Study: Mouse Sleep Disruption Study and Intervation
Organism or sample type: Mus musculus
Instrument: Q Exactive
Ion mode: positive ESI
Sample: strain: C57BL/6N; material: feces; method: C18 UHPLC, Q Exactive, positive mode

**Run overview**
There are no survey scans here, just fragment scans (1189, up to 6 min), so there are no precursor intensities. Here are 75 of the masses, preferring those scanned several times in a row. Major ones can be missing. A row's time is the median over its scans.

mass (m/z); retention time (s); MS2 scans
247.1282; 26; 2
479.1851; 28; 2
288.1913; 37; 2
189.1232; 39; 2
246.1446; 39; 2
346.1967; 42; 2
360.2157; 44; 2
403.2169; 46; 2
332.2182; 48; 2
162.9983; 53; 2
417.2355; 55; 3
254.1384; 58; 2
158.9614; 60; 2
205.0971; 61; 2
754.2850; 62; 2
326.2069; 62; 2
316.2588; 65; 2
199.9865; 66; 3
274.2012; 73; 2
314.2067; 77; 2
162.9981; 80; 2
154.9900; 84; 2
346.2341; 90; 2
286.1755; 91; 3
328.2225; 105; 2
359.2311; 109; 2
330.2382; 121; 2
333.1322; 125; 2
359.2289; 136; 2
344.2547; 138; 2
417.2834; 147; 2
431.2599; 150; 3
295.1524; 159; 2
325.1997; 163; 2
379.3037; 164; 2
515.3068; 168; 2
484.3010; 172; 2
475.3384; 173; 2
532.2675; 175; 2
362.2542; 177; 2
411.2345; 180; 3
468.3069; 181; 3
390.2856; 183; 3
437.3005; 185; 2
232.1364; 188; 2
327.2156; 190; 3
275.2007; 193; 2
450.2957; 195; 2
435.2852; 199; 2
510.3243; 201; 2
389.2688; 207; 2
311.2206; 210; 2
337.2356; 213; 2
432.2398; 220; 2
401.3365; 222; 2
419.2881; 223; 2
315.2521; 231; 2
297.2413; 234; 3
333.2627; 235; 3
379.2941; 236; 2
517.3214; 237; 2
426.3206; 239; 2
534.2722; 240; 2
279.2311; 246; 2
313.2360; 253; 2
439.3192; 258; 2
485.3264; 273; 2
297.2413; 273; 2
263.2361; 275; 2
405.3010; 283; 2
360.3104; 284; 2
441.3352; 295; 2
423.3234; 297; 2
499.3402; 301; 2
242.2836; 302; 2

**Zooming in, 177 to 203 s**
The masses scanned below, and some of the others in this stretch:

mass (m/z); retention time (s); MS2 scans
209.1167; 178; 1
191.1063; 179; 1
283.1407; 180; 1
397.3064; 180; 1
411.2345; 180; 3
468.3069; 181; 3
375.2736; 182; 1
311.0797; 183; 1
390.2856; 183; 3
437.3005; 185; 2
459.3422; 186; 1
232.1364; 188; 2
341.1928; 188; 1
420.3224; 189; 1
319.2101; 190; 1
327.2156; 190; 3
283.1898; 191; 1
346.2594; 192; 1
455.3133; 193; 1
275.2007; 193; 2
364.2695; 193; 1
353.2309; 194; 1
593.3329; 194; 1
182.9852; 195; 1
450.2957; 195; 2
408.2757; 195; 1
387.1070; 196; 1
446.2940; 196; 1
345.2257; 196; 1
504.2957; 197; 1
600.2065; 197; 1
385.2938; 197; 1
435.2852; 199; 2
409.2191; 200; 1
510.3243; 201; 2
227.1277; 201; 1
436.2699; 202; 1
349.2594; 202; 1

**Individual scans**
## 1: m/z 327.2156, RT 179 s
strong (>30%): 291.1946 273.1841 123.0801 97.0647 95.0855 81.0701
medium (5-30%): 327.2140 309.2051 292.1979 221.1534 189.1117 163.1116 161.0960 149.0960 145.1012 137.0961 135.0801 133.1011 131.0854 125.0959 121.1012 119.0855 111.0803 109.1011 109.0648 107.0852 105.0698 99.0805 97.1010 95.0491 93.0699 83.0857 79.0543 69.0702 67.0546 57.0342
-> Ion formula C18H31O5+; adduct and structure open.
Peak assignments:
57.0342 C3H5O+
67.0546 C5H7+
69.0702 C5H9+
79.0543 C6H7+
81.0701 C6H9+
83.0857 C6H11+
93.0699 C7H9+
95.0491 C6H7O+
95.0855 C7H11+
97.0647 C6H9O+
97.1010 C7H13+
99.0805 C6H11O+
105.0698 C8H9+
107.0852 C8H11+
109.0648 C7H9O+
109.1011 C8H13+
111.0803 C7H11O+
119.0855 C9H11+
121.1012 C9H13+
123.0801 C8H11O+
125.0959 C8H13O+
131.0854 C10H11+
133.1011 C10H13+
135.0801 C9H11O+
137.0961 C9H13O+
145.1012 C11H13+
149.0960 C10H13O+
161.0960 C11H13O+
163.1116 C11H15O+
189.1117 C9H17O4+
221.1534 C14H21O2+
273.1841 C18H25O2+
291.1946 C18H27O3+
309.2051 C18H29O4+
327.2140 C18H31O5+ (precursor)

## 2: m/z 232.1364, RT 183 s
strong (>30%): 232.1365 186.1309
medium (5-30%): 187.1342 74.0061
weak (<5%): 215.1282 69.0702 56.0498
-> Ion C11H22NO2S+, likely [M+H]+ of C11H21NO2S; structure open. Likely class: Carboxylic acids and derivatives.
Candidates for C11H21NO2S [M+H]+, with the chance of each:
2-heptyl-1,3-thiazolidine-4-carboxylic acid, CCCCCCCC1NC(C(=O)O)CS1 (0.35)
2-hexyl-1,3-thiazinane-4-carboxylic acid, CCCCCCC1NC(C(=O)O)CCS1 (0.03)
not listed (0.62)
Peak assignments:
74.0061 C2H4NS+
186.1309 C10H20NS+
232.1365 C11H22NO2S+ (precursor)

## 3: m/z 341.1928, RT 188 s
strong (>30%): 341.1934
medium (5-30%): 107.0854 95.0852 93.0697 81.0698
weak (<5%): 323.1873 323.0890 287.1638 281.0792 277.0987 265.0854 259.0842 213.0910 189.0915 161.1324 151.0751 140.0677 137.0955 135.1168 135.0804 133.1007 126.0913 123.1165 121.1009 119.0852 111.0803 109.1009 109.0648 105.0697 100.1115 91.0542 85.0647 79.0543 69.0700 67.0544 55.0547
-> Ion C16H30NaO6+, likely [M+Na]+ of C16H30O6; structure open. This ion alone may not settle the call.
Peak assignments:
55.0547 C4H7+
67.0544 C5H7+
69.0700 C5H9+
79.0543 C6H7+
81.0698 C6H9+
85.0647 C5H9O+
91.0542 C7H7+
93.0697 C7H9+
95.0852 C7H11+
105.0697 C8H9+
107.0854 C8H11+
109.0648 C7H9O+
109.1009 C8H13+
111.0803 C7H11O+
119.0852 C9H11+
121.1009 C9H13+
123.1165 C9H15+
133.1007 C10H13+
135.0804 C9H11O+
135.1168 C10H15+
137.0955 C9H13O+
151.0751 C9H11O2+
161.1324 C12H17+
341.1934 C16H30NaO6+ (precursor)

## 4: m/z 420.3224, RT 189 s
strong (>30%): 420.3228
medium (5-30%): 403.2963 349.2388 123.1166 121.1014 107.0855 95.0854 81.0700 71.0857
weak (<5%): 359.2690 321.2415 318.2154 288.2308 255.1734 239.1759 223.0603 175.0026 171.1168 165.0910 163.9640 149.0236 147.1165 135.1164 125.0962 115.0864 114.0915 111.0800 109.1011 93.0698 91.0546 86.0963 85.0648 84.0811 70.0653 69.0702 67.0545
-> Neutral losses: NH3 to 403.2963. Ranked ion formulas (unconfirmed): C24H42N3O3+ 0.88; C22H47NO4P+ 0.10. The first would be C24H41N3O3 as [M+H]+. Assuming C24H42N3O3+: assigned ions: 403.2963 C24H39N2O3+, 359.2690 C22H35N2O2+, 321.2415 C20H33O3+, 318.2154 C18H28N3O2+, 288.2308 C19H30NO+, 239.1759 C13H23N2O2+, 171.1168 C13H15+, 165.0910 C10H13O2+, 149.0236 C8H5O3+, 147.1165 C11H15+, 135.1164 C10H15+, 125.0962 C8H13O+, 123.1166 C9H15+, 121.1014 C9H13+, 115.0864 C5H11N2O+, 114.0915 C6H12NO+, 111.0800 C7H11O+, 109.1011 C8H13+, 107.0855 C8H11+, 95.0854 C7H11+, 93.0698 C7H9+, 91.0546 C7H7+, 86.0963 C5H12N+, 85.0648 C5H9O+, 84.0811 C5H10N+, 81.0700 C6H9+, 71.0857 C5H11+, 70.0653 C4H8N+, 69.0702 C5H9+, 67.0545 C5H7+. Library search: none.

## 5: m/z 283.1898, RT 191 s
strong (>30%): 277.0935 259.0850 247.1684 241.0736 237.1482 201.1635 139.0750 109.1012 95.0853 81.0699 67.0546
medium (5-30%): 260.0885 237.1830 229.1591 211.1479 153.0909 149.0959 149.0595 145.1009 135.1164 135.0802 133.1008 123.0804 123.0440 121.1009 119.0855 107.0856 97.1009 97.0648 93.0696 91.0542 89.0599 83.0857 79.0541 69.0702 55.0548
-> Ion formula C16H27O4+; adduct and structure open.
Peak assignments:
55.0548 C4H7+
67.0546 C5H7+
69.0702 C5H9+
79.0541 C6H7+
81.0699 C6H9+
83.0857 C6H11+
91.0542 C7H7+
93.0696 C7H9+
95.0853 C7H11+
97.0648 C6H9O+
97.1009 C7H13+
107.0856 C8H11+
109.1012 C8H13+
119.0855 C9H11+
121.1009 C9H13+
123.0440 C7H7O2+
123.0804 C8H11O+
133.1008 C10H13+
135.0802 C9H11O+
135.1164 C10H15+
139.0750 C8H11O2+
145.1009 C11H13+
149.0595 C9H9O2+
149.0959 C10H13O+
153.0909 C9H13O2+
201.1635 C15H21+
211.1479 C16H19+
229.1591 C16H21O+
237.1482 C14H21O3+
247.1684 C16H23O2+

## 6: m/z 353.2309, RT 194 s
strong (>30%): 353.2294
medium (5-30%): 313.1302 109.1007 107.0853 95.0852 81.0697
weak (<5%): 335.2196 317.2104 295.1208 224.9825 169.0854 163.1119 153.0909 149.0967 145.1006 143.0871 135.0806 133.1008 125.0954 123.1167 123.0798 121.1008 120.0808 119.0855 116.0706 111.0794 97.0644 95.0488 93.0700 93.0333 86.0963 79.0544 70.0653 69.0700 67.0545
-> Neutral losses: H2O to 335.2196, 2 H2O to 317.2104. Small ions: 149.0967 C10H13O+, 145.1006 C11H13+, 133.1008 C10H13+, 123.1167 C9H15+, 121.1008 C9H13+, 120.0808 C8H10N+, 119.0855 C9H11+, 116.0706 C5H10NO2+, 109.1007 C8H13+, 107.0853 C8H11+, 95.0852 C7H11+, 93.0700 C7H9+, 86.0963 C5H12N+, 81.0697 C6H9+, 79.0544 C6H7+, 70.0653 C4H8N+, 69.0700 C5H9+, 67.0545 C5H7+. Possible markers: 120.0808 (phenylalanine immonium), 86.0963 (leucine or isoleucine immonium), 70.0653 (proline immonium). No confident formula. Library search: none.

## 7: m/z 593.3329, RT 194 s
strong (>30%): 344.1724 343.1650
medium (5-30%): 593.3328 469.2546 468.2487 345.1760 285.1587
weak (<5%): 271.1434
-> Ion C33H45N4O6+, likely [M+H]+ of C33H44N4O6; structure open. Likely class: Tetrapyrroles and derivatives.
Candidates for C33H44N4O6 [M+H]+, with the chance of each:
CCC1=C(C)C(Cc2[nH]c(C=C3N=C(CC4NC(=O)C(C)C4CC)C(C)=C3CCC(=O)O)c(CCC(=O)O)c2C)NC1=O (in silico) (0.16)
not listed (0.84)
Peak assignments:
285.1587 C17H21N2O2+
343.1650 C19H23N2O4+
344.1724 C19H24N2O4+•
468.2487 C26H34N3O5+
593.3328 C33H45N4O6+ (precursor)

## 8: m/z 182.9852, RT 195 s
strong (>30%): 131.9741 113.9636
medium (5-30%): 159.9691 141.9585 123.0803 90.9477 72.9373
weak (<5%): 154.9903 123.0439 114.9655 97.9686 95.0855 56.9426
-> Reads as inorganic or metal-containing ion.

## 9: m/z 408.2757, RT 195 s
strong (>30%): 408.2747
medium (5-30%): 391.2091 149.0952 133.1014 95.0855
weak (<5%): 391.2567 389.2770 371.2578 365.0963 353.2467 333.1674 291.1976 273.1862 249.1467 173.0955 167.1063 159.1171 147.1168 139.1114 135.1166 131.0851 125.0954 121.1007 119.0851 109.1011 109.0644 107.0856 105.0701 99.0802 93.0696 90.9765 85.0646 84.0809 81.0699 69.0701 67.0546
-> Best ion formula, uncertain: C23H38NO5+. This scan alone may not settle the call.
Peak assignments:
67.0546 C5H7+
69.0701 C5H9+
81.0699 C6H9+
84.0809 C5H10N+
85.0646 C5H9O+
93.0696 C7H9+
95.0855 C7H11+
99.0802 C6H11O+
105.0701 C8H9+
107.0856 C8H11+
109.0644 C7H9O+
109.1011 C8H13+
119.0851 C9H11+
121.1007 C9H13+
125.0954 C8H13O+
131.0851 C10H11+
133.1014 C10H13+
135.1166 C10H15+
139.1114 C9H15O+
147.1168 C11H15+
149.0952 C10H13O+
159.1171 C12H15+
167.1063 C10H15O2+
173.0955 C12H13O+
249.1467 C15H21O3+
273.1862 C18H25O2+
291.1976 C21H25N+•
408.2747 C23H38NO5+ (precursor)

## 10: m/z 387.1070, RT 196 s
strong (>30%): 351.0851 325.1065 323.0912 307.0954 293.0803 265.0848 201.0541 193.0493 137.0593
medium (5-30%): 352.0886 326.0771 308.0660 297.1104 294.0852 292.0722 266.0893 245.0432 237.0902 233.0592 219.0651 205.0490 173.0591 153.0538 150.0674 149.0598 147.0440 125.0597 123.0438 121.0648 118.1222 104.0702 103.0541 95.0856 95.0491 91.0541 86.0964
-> Neutral losses: 2 H2O to 351.0851, CH2O2 + H2O to 323.0912. Small ions: 118.1222 C6H16NO+, 104.0702 C4H10NO2+, 103.0541 C8H7+, 95.0856 C7H11+, 91.0541 C7H7+, 86.0964 C5H12N+. Possible markers: 91.0541 (benzyl or tropylium), 86.0964 (leucine or isoleucine immonium). No confident formula. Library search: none.

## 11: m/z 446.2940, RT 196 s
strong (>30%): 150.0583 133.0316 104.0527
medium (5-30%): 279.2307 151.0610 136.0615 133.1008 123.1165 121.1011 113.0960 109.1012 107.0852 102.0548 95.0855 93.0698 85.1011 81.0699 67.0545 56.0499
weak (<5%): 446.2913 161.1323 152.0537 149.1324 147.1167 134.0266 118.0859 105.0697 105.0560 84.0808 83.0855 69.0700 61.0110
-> Ion C23H44NO5S+, likely [M+H]+ of C23H43NO5S; structure open. Likely class: Carboxylic acids and derivatives. This scan alone may not settle the call.
Peak assignments:
56.0499 C3H6N+
67.0545 C5H7+
81.0699 C6H9+
85.1011 C6H13+
93.0698 C7H9+
95.0855 C7H11+
102.0548 C4H8NO2+
104.0527 C4H10NS+
107.0852 C8H11+
109.1012 C8H13+
113.0960 C7H13O+
118.0859 C5H12NO2+
121.1011 C9H13+
123.1165 C9H15+
133.0316 C5H9O2S+
133.1008 C10H13+
150.0583 C5H12NO2S+
279.2307 C18H31O2+
446.2913 C23H44NO5S+ (precursor)

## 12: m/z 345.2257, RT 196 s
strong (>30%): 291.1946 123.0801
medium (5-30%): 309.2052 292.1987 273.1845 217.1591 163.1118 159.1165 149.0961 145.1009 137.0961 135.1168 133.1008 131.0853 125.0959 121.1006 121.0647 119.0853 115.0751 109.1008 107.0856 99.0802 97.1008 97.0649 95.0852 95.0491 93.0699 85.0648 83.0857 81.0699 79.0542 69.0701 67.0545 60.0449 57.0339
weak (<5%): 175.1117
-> Ion C18H33O6+, likely [M+H]+ of C18H32O6; structure open.
Candidates for C18H32O6 [M+H]+, with the chance of each:
delta14-10-PhytoF, CCC(O)C=CC1OC(C(O)CCCCCCCC(=O)O)CC1O (0.07)
FA 18:2+4O, CCC(O)C1CC(O)C(C=CC(O)CCCCCCCC(=O)O)O1 (0.06)
delta10-13-PhytoF, CCC1OC(C(O)C=CC(O)CCCCCCCC(=O)O)CC1O (0.04)
delta14-9-PhytoF, CCC(O)C=CC(O)C1CC(O)C(CCCCCCCC(=O)O)O1 (0.04)
not listed (0.79)
Peak assignments:
57.0339 C3H5O+
67.0545 C5H7+
69.0701 C5H9+
79.0542 C6H7+
81.0699 C6H9+
83.0857 C6H11+
85.0648 C5H9O+
93.0699 C7H9+
95.0491 C6H7O+
95.0852 C7H11+
97.0649 C6H9O+
97.1008 C7H13+
99.0802 C6H11O+
107.0856 C8H11+
109.1008 C8H13+
115.0751 C6H11O2+
119.0853 C9H11+
121.0647 C8H9O+
121.1006 C9H13+
123.0801 C8H11O+
125.0959 C8H13O+
131.0853 C10H11+
133.1008 C10H13+
135.1168 C10H15+
137.0961 C9H13O+
145.1009 C11H13+
149.0961 C10H13O+
159.1165 C12H15+
163.1118 C11H15O+
175.1117 C12H15O+
217.1591 C15H21O+
273.1845 C18H25O2+
291.1946 C18H27O3+
309.2052 C18H29O4+

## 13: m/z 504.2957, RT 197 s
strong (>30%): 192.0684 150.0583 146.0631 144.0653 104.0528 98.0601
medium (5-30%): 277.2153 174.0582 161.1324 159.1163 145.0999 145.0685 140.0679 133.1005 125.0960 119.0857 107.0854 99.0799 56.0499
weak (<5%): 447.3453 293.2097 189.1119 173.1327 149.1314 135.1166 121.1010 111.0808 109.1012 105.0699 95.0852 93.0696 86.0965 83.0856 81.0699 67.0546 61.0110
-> Ion C25H46NO7S+, likely [M+H]+ of C25H45NO7S; structure open.
Peak assignments:
56.0499 C3H6N+
81.0699 C6H9+
83.0856 C6H11+
86.0965 C5H12N+
98.0601 C5H8NO+
99.0799 C6H11O+
104.0528 C4H10NS+
105.0699 C8H9+
107.0854 C8H11+
109.1012 C8H13+
111.0808 C7H11O+
119.0857 C9H11+
121.1010 C9H13+
125.0960 C8H13O+
133.1005 C10H13+
135.1166 C10H15+
144.0653 C6H10NO3+
146.0631 C6H12NOS+
150.0583 C5H12NO2S+
159.1163 C12H15+
161.1324 C12H17+
173.1327 C13H17+
174.0582 C7H12NO2S+
189.1119 C9H17O4+
192.0684 C7H14NO3S+
277.2153 C18H29O2+
293.2097 C18H29O3+

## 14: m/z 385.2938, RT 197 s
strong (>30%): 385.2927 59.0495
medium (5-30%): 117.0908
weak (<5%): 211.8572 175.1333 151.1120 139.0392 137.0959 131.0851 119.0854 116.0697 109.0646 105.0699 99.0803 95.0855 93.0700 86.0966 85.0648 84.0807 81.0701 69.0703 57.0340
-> Best ion formula, uncertain: C22H41O5+. This scan alone may not settle the call.
Peak assignments:
57.0340 C3H5O+
59.0495 C3H7O+
81.0701 C6H9+
93.0700 C7H9+
95.0855 C7H11+
117.0908 C6H13O2+
119.0854 C9H11+
175.1333 C9H19O3+
385.2927 C22H41O5+ (precursor)

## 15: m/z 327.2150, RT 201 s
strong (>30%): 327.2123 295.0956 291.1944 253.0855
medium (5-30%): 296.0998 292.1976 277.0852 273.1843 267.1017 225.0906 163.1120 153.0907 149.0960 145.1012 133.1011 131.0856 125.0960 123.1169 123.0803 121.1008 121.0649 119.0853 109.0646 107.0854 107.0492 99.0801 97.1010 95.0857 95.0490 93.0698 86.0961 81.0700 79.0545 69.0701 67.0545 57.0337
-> Ion formula C18H31O5+; adduct and structure open.
Peak assignments:
57.0337 C3H5O+
67.0545 C5H7+
69.0701 C5H9+
79.0545 C6H7+
81.0700 C6H9+
93.0698 C7H9+
95.0490 C6H7O+
95.0857 C7H11+
97.1010 C7H13+
99.0801 C6H11O+
107.0492 C7H7O+
107.0854 C8H11+
109.0646 C7H9O+
119.0853 C9H11+
121.0649 C8H9O+
121.1008 C9H13+
123.0803 C8H11O+
123.1169 C9H15+
125.0960 C8H13O+
131.0856 C10H11+
133.1011 C10H13+
145.1012 C11H13+
149.0960 C10H13O+
153.0907 C9H13O2+
163.1120 C11H15O+
273.1843 C18H25O2+
291.1944 C18H27O3+

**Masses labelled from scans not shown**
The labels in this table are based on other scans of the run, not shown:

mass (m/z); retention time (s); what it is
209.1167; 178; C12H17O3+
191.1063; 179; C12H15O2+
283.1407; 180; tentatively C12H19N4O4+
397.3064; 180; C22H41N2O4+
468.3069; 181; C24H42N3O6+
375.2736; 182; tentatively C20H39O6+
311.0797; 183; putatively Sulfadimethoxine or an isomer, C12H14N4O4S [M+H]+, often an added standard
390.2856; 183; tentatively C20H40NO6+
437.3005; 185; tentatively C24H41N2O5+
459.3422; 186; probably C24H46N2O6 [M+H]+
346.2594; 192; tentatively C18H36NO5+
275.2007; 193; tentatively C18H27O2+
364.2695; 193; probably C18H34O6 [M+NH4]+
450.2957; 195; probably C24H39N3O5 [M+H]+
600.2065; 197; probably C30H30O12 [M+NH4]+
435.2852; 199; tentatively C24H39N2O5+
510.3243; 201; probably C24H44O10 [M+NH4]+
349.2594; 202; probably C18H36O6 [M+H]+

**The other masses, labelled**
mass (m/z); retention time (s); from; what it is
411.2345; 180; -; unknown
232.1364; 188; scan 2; probably C11H21NO2S [M+H]+
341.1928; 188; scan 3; probably C16H30O6 [M+Na]+
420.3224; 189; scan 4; unknown
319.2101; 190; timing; probably [M+H]+ of the molecule that gives 341.1928 (C16H30O6)
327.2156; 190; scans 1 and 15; C18H31O5+
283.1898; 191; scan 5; C16H27O4+
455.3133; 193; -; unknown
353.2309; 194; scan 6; unknown
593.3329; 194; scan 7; probably C33H44N4O6 [M+H]+
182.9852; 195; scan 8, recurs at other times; probably an inorganic or metal-containing ion (perhaps background, or a peak's tail)
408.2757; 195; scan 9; tentatively C23H38NO5+
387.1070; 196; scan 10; unknown
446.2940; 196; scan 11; probably C23H43NO5S [M+H]+
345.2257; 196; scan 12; probably C18H32O6 [M+H]+
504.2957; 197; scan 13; probably C25H45NO7S [M+H]+
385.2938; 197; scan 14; tentatively C22H41O5+
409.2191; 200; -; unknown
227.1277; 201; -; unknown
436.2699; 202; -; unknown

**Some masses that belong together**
- At 188 s, 2 masses probably come from one molecule, C16H30O6: 341.1928 [M+Na]+ and 319.2101 [M+H]+.